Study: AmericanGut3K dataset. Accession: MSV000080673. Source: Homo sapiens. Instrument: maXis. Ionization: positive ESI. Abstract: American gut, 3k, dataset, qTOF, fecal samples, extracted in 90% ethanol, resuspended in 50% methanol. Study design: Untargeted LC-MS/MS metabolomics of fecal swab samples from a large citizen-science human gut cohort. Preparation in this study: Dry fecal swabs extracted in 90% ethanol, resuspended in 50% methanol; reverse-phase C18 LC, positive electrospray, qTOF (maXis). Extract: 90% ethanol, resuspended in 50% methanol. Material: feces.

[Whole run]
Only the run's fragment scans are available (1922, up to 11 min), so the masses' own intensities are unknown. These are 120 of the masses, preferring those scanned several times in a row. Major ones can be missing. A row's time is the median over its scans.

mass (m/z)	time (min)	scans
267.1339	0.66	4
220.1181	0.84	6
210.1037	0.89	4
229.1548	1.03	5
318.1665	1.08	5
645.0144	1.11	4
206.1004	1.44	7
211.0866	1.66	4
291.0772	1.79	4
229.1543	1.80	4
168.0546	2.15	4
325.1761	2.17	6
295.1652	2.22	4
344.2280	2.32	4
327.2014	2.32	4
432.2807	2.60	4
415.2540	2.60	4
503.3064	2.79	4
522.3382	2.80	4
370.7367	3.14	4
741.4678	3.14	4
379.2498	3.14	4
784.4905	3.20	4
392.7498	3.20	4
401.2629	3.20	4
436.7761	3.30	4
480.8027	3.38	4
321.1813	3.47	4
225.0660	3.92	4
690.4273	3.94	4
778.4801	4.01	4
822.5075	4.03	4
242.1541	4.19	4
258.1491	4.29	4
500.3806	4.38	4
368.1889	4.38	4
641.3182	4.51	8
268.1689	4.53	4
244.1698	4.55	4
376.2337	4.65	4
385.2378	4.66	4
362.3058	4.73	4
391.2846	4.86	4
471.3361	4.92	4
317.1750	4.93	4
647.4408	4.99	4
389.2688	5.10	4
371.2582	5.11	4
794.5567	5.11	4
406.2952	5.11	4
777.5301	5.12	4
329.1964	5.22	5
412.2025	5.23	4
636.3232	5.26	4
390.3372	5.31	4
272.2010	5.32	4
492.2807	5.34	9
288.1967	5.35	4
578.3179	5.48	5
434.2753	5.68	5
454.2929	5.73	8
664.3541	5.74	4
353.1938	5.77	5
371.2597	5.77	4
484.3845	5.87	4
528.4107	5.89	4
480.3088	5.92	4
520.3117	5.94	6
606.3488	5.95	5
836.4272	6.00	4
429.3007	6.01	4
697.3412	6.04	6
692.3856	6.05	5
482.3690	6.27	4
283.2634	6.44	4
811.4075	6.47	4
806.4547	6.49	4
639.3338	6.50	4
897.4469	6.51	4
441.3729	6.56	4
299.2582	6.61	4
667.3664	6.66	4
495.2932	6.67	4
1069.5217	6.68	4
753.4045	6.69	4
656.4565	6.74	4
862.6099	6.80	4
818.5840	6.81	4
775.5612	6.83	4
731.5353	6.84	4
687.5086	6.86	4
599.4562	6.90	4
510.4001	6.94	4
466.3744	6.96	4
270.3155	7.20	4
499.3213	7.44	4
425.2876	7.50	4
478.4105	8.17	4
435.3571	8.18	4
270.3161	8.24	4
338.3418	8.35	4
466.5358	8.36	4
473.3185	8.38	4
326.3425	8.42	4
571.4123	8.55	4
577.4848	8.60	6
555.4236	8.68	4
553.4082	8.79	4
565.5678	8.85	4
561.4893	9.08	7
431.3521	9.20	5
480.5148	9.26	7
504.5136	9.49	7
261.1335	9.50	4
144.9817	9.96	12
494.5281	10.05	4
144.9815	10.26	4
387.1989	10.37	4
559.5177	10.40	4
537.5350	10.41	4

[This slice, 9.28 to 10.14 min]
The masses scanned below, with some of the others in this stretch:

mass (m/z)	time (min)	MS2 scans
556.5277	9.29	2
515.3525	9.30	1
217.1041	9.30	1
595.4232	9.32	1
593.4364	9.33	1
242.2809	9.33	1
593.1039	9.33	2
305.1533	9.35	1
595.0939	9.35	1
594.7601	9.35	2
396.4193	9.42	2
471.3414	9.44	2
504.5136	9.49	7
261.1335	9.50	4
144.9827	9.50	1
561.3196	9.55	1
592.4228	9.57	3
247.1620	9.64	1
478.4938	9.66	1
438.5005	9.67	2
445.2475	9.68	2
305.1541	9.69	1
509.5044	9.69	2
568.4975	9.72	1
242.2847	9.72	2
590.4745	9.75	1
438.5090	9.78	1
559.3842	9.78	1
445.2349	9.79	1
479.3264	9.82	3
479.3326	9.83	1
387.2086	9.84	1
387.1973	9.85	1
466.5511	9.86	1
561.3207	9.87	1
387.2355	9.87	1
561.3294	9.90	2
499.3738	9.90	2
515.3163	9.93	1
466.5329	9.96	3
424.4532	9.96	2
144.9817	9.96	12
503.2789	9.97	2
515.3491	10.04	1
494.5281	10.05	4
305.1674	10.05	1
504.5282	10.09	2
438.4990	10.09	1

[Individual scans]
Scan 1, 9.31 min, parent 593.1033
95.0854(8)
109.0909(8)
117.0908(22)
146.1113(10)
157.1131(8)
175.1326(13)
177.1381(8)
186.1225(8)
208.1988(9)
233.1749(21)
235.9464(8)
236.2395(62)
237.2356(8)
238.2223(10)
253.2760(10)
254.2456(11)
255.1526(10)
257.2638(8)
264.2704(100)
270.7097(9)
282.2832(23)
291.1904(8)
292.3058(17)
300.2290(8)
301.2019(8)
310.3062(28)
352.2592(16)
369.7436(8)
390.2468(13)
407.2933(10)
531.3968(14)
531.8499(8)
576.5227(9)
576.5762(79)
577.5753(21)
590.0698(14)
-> By mass alone: 95.0854 C7H11+. Formula: undetermined. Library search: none.

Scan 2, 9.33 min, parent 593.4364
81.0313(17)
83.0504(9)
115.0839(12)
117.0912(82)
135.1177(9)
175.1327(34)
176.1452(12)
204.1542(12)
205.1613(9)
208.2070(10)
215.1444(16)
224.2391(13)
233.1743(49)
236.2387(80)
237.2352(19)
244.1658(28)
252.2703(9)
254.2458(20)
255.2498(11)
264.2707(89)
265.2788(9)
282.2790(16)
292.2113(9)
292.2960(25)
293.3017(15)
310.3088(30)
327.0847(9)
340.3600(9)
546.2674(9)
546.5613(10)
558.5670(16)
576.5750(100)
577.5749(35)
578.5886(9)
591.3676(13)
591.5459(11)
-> Tentative composition C30H61N2O9+. A better scan would help confirm this.

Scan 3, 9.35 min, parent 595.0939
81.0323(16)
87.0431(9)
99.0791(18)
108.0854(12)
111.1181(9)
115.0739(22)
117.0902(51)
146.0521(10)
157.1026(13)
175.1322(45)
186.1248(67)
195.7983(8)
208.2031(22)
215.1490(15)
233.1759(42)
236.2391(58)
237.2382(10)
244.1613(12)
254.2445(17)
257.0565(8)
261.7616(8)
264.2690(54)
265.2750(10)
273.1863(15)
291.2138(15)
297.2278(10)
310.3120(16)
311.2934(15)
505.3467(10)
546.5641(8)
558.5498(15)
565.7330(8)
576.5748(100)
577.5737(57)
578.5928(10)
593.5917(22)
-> By mass alone: 87.0431 C4H7O2+. Formula: undetermined. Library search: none.

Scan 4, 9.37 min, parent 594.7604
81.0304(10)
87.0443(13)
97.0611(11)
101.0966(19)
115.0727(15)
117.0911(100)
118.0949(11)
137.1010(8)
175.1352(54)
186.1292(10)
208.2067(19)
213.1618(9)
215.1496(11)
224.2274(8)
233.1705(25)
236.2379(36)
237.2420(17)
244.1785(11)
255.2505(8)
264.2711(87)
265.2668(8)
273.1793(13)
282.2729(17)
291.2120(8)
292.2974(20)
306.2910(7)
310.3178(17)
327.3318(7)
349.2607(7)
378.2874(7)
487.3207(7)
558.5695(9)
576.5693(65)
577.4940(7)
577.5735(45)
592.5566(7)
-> By mass alone: 117.0911 C6H13O2+, 101.0966 C6H13O+, 87.0443 C4H7O2+. Formula: undetermined. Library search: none.

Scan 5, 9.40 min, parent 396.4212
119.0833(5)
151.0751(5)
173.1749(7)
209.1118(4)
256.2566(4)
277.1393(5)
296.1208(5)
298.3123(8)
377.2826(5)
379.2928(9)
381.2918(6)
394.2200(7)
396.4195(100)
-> Tentative composition C26H54NO+. A better scan would help confirm this.

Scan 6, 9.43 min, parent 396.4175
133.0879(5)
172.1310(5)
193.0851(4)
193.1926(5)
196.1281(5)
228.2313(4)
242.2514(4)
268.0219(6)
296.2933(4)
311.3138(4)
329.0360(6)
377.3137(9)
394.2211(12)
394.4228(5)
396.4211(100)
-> Tentative composition C26H54NO+. A better scan would help confirm this.

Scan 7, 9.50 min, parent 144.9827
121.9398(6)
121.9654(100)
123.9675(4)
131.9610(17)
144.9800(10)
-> Reads as inorganic or metal-containing ion.

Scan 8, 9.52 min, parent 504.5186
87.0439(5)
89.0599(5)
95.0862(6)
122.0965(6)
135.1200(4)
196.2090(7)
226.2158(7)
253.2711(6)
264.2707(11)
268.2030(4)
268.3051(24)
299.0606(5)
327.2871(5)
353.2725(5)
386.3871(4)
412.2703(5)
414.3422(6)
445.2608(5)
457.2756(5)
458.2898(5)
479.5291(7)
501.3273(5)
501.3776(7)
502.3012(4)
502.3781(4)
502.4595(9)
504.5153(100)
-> By mass alone: 122.0965 C8H12N+, 95.0862 C7H11+, 89.0599 C4H9O2+, 87.0439 C4H7O2+. Possible markers: 89.0599 (polyethylene glycol unit). Formula: undetermined. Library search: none.

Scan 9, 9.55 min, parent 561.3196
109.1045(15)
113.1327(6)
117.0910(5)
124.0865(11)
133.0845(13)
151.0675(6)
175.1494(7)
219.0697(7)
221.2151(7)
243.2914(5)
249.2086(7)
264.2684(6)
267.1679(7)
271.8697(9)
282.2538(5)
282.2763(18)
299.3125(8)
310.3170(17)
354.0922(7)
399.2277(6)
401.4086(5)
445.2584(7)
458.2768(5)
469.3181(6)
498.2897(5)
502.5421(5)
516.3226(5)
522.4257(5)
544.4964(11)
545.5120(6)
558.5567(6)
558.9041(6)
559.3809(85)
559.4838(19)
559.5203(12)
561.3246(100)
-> By mass alone: 113.1327 C8H17+. Formula: undetermined. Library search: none.

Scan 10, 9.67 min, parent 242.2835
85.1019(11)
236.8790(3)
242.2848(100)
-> Composition C16H36N+; not identified further. Likely class: Organonitrogen compounds. A better scan would help confirm this.
Fragment ions: 85.1019 = C6H13+; 242.2848 = C16H36N+ precursor

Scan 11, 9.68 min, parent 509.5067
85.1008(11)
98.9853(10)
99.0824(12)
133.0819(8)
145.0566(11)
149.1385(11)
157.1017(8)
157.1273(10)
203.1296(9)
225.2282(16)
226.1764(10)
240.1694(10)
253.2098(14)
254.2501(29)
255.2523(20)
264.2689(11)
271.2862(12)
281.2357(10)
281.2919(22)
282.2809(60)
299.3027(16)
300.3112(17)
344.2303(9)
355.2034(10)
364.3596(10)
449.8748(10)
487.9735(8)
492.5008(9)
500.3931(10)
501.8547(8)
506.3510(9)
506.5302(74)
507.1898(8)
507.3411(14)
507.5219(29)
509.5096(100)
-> By mass alone: 157.1017 C12H13+, 149.1385 C5H17N4O+, 85.1008 C6H13+. Formula: undetermined. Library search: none.

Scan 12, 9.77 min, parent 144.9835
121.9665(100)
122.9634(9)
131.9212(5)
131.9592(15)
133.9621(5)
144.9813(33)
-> Tentative composition C5H2N2NaS+. A better scan would help confirm this. Some main peaks are unassigned, so the spectrum may be mixed.

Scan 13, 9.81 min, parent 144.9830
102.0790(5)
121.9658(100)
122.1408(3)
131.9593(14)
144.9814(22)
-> Composition C5H2N2NaS+; not identified further. Some main peaks are unassigned, so the spectrum may be mixed.

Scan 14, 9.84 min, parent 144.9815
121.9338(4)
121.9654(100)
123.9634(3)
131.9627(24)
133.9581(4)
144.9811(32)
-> Reads as inorganic or metal-containing ion.

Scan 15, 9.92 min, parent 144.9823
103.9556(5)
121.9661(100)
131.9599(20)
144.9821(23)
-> Reads as inorganic or metal-containing ion.

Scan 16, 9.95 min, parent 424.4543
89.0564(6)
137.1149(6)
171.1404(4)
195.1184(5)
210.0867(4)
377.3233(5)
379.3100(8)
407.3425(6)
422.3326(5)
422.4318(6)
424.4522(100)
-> Tentative composition C28H58NO+. A better scan would help confirm this.

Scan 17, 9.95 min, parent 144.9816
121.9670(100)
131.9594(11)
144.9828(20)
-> Reads as inorganic or metal-containing ion.

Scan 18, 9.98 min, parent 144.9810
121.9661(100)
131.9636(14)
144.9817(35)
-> Reads as inorganic or metal-containing ion.

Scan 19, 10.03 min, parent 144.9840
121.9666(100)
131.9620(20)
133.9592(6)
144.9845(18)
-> Tentative composition C5H2N2NaS+. A better scan would help confirm this. Some main peaks are unassigned, so the spectrum may be mixed.

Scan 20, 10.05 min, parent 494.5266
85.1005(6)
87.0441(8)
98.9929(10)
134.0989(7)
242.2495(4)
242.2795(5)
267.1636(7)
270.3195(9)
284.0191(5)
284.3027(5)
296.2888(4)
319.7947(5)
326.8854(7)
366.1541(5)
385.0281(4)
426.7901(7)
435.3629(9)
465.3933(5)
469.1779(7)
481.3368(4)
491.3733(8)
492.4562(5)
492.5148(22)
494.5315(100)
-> By mass alone: 87.0441 C4H7O2+, 85.1005 C6H13+. Formula: undetermined. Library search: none.

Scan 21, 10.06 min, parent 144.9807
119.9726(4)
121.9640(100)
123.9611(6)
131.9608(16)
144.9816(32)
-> Reads as inorganic or metal-containing ion.

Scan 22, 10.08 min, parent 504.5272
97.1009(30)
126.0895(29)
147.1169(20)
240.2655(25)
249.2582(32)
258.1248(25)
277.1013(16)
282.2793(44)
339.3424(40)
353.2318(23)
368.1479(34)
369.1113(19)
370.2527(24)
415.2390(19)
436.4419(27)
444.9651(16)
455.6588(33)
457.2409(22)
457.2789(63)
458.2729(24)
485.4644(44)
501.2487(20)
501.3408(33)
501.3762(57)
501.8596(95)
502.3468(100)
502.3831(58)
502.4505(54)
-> By mass alone: 147.1169 C11H15+, 97.1009 C7H13+. Formula: undetermined. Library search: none.

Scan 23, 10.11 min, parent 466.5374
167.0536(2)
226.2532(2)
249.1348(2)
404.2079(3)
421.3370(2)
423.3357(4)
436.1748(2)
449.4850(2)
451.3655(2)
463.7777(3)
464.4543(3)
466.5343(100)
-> Tentative composition C32H68N+. A better scan would help confirm this.

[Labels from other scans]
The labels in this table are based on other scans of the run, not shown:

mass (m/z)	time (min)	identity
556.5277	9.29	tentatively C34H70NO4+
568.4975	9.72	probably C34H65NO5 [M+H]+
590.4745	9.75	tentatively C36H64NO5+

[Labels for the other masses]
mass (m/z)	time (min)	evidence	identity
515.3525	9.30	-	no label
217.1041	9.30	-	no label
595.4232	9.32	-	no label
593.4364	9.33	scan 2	tentatively C30H61N2O9+
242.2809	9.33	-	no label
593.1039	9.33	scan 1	no label
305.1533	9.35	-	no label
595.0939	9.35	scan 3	no label
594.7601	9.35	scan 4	no label
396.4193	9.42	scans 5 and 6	tentatively C26H54NO+
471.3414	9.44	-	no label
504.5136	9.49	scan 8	no label
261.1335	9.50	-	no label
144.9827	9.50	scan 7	probably an inorganic or metal-containing ion
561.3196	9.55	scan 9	no label
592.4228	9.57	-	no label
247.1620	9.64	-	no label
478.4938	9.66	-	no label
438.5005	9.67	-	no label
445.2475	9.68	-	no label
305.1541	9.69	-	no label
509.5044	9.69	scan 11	no label
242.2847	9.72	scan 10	probably C16H36N+
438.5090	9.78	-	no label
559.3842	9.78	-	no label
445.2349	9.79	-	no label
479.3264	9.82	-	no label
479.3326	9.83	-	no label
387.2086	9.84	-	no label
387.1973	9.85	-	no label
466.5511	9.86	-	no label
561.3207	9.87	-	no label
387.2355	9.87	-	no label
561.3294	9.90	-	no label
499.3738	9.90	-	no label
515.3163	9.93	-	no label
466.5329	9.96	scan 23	tentatively C32H68N+
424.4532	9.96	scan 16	tentatively C28H58NO+
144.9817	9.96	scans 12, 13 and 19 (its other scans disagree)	tentatively C5H2N2NaS+ (the spectrum may be mixed)
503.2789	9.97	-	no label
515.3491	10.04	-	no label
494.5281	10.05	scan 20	no label
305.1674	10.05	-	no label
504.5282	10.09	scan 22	no label
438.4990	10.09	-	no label